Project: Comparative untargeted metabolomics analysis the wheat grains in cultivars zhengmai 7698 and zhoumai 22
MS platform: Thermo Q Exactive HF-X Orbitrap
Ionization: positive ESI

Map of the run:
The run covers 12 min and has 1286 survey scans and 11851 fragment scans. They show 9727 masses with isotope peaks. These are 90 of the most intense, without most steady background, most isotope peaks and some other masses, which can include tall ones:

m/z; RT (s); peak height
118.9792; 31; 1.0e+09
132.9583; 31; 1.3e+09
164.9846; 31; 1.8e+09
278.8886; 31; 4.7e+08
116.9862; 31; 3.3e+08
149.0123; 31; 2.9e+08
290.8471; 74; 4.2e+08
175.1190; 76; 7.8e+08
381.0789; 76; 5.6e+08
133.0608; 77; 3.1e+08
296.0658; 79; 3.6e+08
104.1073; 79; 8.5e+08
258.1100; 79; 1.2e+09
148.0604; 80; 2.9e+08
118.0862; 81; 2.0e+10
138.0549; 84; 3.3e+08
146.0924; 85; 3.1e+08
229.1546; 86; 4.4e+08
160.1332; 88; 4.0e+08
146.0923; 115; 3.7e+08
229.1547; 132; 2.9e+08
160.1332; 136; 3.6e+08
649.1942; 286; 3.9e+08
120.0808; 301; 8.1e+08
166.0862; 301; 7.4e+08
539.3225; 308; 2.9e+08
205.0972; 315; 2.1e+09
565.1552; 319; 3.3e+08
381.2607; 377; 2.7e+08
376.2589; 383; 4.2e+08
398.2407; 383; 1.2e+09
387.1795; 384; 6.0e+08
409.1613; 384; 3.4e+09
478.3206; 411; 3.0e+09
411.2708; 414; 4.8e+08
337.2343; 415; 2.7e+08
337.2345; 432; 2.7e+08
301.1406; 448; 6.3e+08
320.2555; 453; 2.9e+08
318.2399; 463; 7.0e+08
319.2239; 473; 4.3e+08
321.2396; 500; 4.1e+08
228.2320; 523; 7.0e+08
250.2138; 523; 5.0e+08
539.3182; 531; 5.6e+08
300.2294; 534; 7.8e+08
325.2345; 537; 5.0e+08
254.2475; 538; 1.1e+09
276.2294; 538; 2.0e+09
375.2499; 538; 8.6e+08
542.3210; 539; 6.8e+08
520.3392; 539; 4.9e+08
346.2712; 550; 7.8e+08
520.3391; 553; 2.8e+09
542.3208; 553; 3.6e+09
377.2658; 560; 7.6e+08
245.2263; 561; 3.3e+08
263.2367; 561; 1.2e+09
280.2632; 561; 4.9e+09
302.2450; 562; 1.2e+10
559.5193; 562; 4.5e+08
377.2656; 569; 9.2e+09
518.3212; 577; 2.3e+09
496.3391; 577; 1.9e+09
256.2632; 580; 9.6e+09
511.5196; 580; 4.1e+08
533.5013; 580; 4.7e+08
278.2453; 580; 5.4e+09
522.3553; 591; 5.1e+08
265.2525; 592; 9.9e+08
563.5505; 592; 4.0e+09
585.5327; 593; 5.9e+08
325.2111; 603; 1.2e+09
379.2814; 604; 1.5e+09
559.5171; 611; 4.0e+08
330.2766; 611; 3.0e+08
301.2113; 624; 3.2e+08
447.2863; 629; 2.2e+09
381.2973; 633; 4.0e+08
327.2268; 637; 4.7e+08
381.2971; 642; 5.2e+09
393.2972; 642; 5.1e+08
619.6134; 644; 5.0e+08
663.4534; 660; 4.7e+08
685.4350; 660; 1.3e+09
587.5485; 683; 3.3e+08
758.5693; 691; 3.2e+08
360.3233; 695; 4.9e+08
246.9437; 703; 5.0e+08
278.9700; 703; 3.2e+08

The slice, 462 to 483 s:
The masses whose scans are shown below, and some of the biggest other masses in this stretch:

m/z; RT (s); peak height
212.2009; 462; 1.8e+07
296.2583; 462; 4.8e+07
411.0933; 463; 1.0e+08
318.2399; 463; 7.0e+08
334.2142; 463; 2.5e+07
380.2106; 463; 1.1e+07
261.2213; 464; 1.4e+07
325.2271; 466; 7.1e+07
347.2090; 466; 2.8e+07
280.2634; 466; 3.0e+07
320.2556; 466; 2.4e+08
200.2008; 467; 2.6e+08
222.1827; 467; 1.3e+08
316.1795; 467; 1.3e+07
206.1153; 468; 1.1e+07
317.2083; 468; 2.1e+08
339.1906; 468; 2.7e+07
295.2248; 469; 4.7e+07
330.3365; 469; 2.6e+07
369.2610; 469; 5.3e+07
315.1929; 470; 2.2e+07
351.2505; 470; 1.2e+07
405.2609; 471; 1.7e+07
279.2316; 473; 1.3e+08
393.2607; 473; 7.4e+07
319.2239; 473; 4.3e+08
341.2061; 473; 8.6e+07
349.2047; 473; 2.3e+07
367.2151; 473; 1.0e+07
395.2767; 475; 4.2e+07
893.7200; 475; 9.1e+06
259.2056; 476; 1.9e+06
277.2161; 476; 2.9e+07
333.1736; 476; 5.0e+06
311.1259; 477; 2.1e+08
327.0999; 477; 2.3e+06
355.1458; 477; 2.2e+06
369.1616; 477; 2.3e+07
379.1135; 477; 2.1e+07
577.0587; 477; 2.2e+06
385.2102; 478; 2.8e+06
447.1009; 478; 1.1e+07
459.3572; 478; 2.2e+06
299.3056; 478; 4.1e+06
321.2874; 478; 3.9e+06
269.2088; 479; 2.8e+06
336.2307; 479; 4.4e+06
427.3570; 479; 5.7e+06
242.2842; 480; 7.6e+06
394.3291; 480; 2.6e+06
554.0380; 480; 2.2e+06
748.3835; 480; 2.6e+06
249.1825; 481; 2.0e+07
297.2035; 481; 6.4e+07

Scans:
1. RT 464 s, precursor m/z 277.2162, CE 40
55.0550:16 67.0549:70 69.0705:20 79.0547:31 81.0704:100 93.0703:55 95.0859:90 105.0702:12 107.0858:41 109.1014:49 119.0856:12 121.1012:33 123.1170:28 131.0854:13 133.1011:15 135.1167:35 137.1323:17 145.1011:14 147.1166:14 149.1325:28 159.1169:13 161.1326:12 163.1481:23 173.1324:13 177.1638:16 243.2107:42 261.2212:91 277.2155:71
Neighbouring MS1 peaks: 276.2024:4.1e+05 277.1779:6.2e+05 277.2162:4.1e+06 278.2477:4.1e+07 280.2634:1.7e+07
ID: The ion is C18H29O2+. Confidence 1.00. Class: Fatty Acyls. Possibly formed in the source.
Peak formulas, by exact mass: 277.2155 = C18H29O2+ (precursor); 177.1638 = C13H21+ loss of C5H8O2; 173.1324 = C13H17+ loss of C5H12O2; 163.1481 = C12H19+ loss of C6H10O2; 161.1326 = C12H17+ loss of C6H12O2; 159.1169 = C12H15+ loss of C6H14O2; 149.1325 = C11H17+ loss of C7H12O2; 147.1166 = C11H15+ loss of C7H14O2; 145.1011 = C11H13+ loss of C7H16O2; 137.1323 = C10H17+ loss of C8H12O2; 135.1167 = C10H15+ loss of C8H14O2; 133.1011 = C10H13+ loss of C8H16O2; 131.0854 = C10H11+ loss of C8H18O2; 123.1170 = C9H15+ loss of C9H14O2; 121.1012 = C9H13+ loss of C9H16O2; 119.0856 = C9H11+ loss of C9H18O2; 109.1014 = C8H13+ loss of C10H16O2; 107.0858 = C8H11+ loss of C10H18O2; 105.0702 = C8H9+ loss of C10H20O2; 95.0859 = C7H11+ loss of C11H18O2; 93.0703 = C7H9+ loss of C11H20O2; 81.0704 = C6H9+ loss of C12H20O2; 79.0547 = C6H7+ loss of C12H22O2; 69.0705 = C5H9+; 67.0549 = C5H7+; 55.0550 = C4H7+

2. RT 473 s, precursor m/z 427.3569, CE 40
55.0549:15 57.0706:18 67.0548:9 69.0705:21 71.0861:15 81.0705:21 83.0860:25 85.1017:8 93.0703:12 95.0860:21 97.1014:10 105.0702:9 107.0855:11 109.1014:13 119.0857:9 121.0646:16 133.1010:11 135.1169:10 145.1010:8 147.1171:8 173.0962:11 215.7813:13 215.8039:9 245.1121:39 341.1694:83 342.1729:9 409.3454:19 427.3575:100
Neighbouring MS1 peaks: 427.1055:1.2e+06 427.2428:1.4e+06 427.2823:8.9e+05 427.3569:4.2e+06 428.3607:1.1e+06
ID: Likely formula C29H46O2 ([M+H]+, ion C29H47O2+). Confidence 0.77.
Candidates for C29H46O2 [M+H]+, with the chance of each: 0.15 Stigmast-4-ene-3,6-dione, CCC(CCC(C)C1CCC2C3CC(=O)C4=CC(=O)CCC4(C)C3CCC12C)C(C)C; 0.85 not listed
Peak formulas, by exact mass: 427.3575 = C29H47O2+ (precursor); 173.0962 = C12H13O+; 147.1171 = C11H15+; 145.1010 = C11H13+; 135.1169 = C10H15+; 133.1010 = C10H13+; 121.0646 = C8H9O+; 119.0857 = C9H11+; 109.1014 = C8H13+; 107.0855 = C8H11+; 105.0702 = C8H9+; 97.1014 = C7H13+; 95.0860 = C7H11+; 93.0703 = C7H9+; 85.1017 = C6H13+; 83.0860 = C6H11+; 81.0705 = C6H9+; 71.0861 = C5H11+; 69.0705 = C5H9+; 67.0548 = C5H7+; 57.0706 = C4H9+; 55.0549 = C4H7+

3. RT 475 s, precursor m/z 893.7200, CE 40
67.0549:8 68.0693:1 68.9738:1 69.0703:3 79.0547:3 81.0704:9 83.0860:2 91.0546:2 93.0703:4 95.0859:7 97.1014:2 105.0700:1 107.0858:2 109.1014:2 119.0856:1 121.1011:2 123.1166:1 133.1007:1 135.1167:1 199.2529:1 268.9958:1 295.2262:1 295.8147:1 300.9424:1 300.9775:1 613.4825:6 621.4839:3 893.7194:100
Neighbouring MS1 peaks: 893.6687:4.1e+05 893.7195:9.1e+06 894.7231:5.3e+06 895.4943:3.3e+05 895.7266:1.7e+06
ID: Best ion formula, uncertain: C55H98NaO7+.
Peak formulas, by exact mass: 893.7194 = C55H98NaO7+ (precursor); 295.2262 = C16H32NaO3+; 135.1167 = C10H15+; 133.1007 = C10H13+; 123.1166 = C9H15+; 121.1011 = C9H13+; 119.0856 = C9H11+; 109.1014 = C8H13+; 107.0858 = C8H11+; 105.0700 = C8H9+; 97.1014 = C7H13+; 95.0859 = C7H11+; 93.0703 = C7H9+; 91.0546 = C7H7+; 83.0860 = C6H11+; 81.0704 = C6H9+; 79.0547 = C6H7+; 69.0703 = C5H9+; 67.0549 = C5H7+

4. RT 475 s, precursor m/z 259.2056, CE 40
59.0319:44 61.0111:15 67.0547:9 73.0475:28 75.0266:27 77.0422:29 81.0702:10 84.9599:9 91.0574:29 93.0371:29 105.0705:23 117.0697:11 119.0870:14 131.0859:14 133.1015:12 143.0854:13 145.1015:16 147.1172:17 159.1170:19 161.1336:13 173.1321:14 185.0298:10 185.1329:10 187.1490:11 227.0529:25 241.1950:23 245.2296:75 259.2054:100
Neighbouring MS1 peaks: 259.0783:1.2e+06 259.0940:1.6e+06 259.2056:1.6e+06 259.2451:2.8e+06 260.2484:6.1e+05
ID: The ion is C18H27O+. The spectrum may be mixed.

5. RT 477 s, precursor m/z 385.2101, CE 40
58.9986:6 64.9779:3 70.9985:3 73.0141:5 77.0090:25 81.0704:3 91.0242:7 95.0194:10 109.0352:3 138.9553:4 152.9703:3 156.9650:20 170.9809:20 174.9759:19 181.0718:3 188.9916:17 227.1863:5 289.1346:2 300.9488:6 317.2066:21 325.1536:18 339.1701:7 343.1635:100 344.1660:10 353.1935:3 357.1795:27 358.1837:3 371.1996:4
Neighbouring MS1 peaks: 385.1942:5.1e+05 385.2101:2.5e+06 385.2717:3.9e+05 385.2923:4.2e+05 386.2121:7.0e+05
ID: Mass differences fit C2H4 to 357.1795, C3H6 to 343.1635.

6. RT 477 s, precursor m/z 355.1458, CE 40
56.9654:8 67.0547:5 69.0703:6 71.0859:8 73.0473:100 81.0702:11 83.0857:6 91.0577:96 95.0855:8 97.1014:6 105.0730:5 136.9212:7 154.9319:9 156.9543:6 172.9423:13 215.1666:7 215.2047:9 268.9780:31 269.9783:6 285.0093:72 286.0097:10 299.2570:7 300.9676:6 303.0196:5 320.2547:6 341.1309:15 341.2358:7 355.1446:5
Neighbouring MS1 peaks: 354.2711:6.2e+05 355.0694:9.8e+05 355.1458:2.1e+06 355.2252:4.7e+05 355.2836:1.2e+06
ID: Likely siloxane background ion. Confidence 0.95. The spectrum may be mixed.

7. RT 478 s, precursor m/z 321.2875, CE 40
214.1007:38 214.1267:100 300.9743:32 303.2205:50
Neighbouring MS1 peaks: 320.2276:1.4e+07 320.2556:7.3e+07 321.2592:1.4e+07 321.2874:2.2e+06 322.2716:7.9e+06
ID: The ion is C18H38N2NaO+. This ion alone may not settle the call. The spectrum may be mixed.

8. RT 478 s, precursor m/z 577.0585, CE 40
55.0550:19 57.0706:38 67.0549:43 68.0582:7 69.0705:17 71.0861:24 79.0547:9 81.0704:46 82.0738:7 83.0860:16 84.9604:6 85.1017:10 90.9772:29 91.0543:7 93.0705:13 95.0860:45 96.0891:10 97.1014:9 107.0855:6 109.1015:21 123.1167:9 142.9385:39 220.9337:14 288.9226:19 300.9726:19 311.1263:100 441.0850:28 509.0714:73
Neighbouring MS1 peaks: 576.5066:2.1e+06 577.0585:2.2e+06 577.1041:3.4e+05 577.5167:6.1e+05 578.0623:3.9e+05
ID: Low-mass fragments fit 123.1167 C9H15+, 109.1015 C8H13+, 107.0855 C8H11+, 97.1014 C7H13+, 95.0860 C7H11+, 93.0705 C7H9+, 91.0543 C7H7+, 85.1017 C6H13+, 83.0860 C6H11+, 81.0704 C6H9+, 79.0547 C6H7+, 71.0861 C5H11+, 69.0705 C5H9+, 67.0549 C5H7+, 57.0706 C4H9+, 55.0550 C4H7+. The spectrum may be mixed.

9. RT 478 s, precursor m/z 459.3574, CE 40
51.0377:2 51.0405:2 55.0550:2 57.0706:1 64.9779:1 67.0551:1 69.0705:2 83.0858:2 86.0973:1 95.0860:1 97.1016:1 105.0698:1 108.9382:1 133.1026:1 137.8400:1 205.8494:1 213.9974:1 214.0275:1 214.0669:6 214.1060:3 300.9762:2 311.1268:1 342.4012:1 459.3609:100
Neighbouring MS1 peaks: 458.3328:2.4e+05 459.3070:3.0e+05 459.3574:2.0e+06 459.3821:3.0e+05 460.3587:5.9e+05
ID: Low-mass fragments fit 105.0698 C8H9+, 97.1016 C7H13+, 95.0860 C7H11+, 86.0973 C5H12N+, 83.0858 C6H11+, 69.0705 C5H9+, 57.0706 C4H9+, 55.0550 C4H7+.

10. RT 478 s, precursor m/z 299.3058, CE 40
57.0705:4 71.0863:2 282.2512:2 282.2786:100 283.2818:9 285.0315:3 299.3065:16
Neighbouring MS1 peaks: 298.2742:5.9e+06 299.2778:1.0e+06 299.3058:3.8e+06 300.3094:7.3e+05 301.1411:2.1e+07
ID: The ion is C18H39N2O+.

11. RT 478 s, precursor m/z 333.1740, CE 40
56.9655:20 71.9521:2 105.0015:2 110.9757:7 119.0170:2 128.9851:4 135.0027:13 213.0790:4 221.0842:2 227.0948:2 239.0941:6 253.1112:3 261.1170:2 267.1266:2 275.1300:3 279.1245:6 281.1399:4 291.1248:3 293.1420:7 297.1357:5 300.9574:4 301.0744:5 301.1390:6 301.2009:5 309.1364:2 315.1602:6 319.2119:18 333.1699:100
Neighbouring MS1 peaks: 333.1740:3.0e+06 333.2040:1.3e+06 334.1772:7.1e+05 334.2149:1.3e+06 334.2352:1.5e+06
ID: Likely calcium adduct ion: CaC15H32NO2Cl+. Confidence 0.61.

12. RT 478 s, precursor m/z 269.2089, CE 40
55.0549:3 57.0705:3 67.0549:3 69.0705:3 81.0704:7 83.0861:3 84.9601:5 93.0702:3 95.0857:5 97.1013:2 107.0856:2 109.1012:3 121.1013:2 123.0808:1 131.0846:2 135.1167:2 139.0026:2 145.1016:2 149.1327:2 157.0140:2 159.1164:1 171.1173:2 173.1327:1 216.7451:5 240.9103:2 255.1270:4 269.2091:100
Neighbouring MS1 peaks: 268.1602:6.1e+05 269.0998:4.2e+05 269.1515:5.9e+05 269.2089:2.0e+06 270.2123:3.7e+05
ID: Low-mass fragments fit 69.0705 C5H9+, 67.0549 C5H7+, 57.0705 C4H9+, 55.0549 C4H7+. The spectrum may be mixed.

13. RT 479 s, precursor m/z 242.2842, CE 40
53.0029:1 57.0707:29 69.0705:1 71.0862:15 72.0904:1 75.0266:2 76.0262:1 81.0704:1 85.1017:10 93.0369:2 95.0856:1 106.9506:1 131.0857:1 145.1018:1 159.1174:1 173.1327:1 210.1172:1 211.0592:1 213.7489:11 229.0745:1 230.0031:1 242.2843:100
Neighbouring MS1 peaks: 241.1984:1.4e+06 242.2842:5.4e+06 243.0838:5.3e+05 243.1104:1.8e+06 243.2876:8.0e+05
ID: The ion is C16H36N+. This scan alone may not settle the call. Confidence 0.98.
Peak formulas, by exact mass: 242.2843 = C16H36N+ (precursor); 85.1017 = C6H13+ loss of C10H23N; 71.0862 = C5H11+ loss of C11H25N; 57.0707 = C4H9+ loss of C12H27N

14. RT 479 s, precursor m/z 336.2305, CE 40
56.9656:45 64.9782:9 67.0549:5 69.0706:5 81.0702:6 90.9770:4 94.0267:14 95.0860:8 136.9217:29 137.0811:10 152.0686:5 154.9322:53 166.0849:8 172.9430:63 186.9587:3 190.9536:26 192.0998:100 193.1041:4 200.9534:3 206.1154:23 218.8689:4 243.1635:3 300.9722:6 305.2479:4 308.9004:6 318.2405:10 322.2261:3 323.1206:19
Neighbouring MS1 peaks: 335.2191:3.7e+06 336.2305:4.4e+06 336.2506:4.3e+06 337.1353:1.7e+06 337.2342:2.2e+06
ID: Low-mass fragments fit 95.0860 C7H11+, 81.0702 C6H9+, 67.0549 C5H7+. The spectrum may be mixed.

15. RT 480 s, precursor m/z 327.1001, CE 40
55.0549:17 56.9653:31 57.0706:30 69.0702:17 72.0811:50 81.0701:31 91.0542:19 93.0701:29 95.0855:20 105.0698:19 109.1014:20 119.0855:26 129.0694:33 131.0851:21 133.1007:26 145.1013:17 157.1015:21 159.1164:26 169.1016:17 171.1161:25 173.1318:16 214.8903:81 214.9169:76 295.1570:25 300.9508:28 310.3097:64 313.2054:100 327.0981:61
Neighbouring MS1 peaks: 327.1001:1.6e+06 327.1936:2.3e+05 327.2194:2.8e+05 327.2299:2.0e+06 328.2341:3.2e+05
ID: Low-mass fragments fit 169.1016 C13H13+, 157.1015 C12H13+, 145.1013 C11H13+, 119.0855 C9H11+, 109.1014 C8H13+, 105.0698 C8H9+, 95.0855 C7H11+, 93.0701 C7H9+, 91.0542 C7H7+, 81.0701 C6H9+, 72.0811 C4H10N+, 69.0702 C5H9+, 57.0706 C4H9+, 55.0549 C4H7+. The spectrum may be mixed.

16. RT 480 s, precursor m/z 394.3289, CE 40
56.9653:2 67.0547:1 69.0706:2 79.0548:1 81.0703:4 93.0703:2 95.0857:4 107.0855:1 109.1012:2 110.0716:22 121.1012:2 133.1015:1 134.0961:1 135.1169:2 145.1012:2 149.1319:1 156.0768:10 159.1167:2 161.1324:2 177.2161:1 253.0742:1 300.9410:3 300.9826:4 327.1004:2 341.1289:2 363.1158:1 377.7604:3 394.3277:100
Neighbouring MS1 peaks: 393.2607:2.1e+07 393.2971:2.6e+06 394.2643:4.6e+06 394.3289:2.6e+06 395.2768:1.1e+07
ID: Low-mass fragments fit 161.1324 C12H17+, 159.1167 C12H15+, 156.0768 C6H10N3O2+, 145.1012 C11H13+, 135.1169 C10H15+, 133.1015 C10H13+, 121.1012 C9H13+, 110.0716 C5H8N3+, 109.1012 C8H13+, 107.0855 C8H11+, 95.0857 C7H11+, 93.0703 C7H9+, 81.0703 C6H9+, 79.0548 C6H7+, 69.0706 C5H9+, 67.0547 C5H7+. The spectrum may be mixed.

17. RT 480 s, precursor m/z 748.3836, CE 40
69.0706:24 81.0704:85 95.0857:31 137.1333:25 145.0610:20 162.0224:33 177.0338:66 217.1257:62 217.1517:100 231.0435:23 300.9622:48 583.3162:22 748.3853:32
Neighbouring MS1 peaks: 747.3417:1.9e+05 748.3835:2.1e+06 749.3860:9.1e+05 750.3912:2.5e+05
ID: Low-mass fragments fit 145.0610 C5H9N2O3+, 137.1333 C10H17+, 95.0857 C7H11+, 81.0704 C6H9+, 69.0706 C5H9+.

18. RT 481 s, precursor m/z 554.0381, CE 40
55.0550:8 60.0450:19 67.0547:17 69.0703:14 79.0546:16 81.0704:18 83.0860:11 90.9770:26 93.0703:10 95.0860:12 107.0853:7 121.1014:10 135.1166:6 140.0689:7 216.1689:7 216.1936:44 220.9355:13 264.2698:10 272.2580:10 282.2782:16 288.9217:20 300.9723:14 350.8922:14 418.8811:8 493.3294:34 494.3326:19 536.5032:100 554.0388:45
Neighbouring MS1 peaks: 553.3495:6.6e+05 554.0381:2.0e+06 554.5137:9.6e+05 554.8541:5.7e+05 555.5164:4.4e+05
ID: Low-mass fragments fit 135.1166 C10H15+, 121.1014 C9H13+, 107.0853 C8H11+, 95.0860 C7H11+, 93.0703 C7H9+, 83.0860 C6H11+, 81.0704 C6H9+, 79.0546 C6H7+, 69.0703 C5H9+, 67.0547 C5H7+, 60.0450 C2H6NO+, 55.0550 C4H7+. The spectrum may be mixed.

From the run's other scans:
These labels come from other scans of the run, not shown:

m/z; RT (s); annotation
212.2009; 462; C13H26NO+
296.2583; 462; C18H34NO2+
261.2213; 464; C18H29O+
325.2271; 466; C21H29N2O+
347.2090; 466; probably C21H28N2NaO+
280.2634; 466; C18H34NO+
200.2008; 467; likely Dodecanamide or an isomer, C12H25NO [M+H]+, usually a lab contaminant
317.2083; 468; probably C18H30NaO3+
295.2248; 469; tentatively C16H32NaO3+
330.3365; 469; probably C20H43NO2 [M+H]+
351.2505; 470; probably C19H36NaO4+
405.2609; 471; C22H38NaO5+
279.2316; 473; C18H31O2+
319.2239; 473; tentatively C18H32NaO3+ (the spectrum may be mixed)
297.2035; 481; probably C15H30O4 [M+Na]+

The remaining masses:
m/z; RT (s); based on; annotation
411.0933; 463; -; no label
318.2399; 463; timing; probably [M+Na]+ of the molecule that gives 296.2583 (C18H33NO2)
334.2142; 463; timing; probably [M+K]+ of the molecule that gives 296.2583 (C18H33NO2)
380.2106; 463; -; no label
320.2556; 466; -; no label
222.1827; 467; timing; probably [M+Na]+ of the molecule that gives 200.2008 (likely Dodecanamide or an isomer), usually a lab contaminant
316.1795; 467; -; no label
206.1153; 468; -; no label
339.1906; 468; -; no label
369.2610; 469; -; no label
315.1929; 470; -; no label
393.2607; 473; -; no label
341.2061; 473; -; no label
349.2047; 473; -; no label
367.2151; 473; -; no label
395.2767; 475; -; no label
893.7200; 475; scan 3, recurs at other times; tentatively C55H98NaO7+ (perhaps background, or a peak's tail)
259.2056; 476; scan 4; probably C18H27O+ (the spectrum may be mixed)
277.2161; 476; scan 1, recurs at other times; C18H29O2+ (perhaps background, or a peak's tail)
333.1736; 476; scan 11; probably a calcium adduct ion
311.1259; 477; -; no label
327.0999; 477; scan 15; no label
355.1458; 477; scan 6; probably a siloxane background ion
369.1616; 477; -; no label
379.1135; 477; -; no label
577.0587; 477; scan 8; no label
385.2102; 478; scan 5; no label
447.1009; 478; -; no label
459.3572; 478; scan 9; no label
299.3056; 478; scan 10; probably C18H39N2O+
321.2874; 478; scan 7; probably C18H38N2NaO+ (the spectrum may be mixed)
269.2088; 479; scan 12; no label
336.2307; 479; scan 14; no label
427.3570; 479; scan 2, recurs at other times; probably C29H46O2 [M+H]+ (perhaps background, or a peak's tail)
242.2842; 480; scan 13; probably C16H36N+
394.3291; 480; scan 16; no label
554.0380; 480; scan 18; no label
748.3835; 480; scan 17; no label
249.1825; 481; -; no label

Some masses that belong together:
- At 462 s, 3 masses probably come from one molecule, C18H33NO2: 296.2583 [M+H]+, 318.2399 [M+Na]+ and 334.2142 [M+K]+.
- At 467 s, 2 masses probably come from one molecule, likely Dodecanamide or an isomer (C12H25NO), usually a lab contaminant: 200.2008 [M+H]+ and 222.1827 [M+Na]+.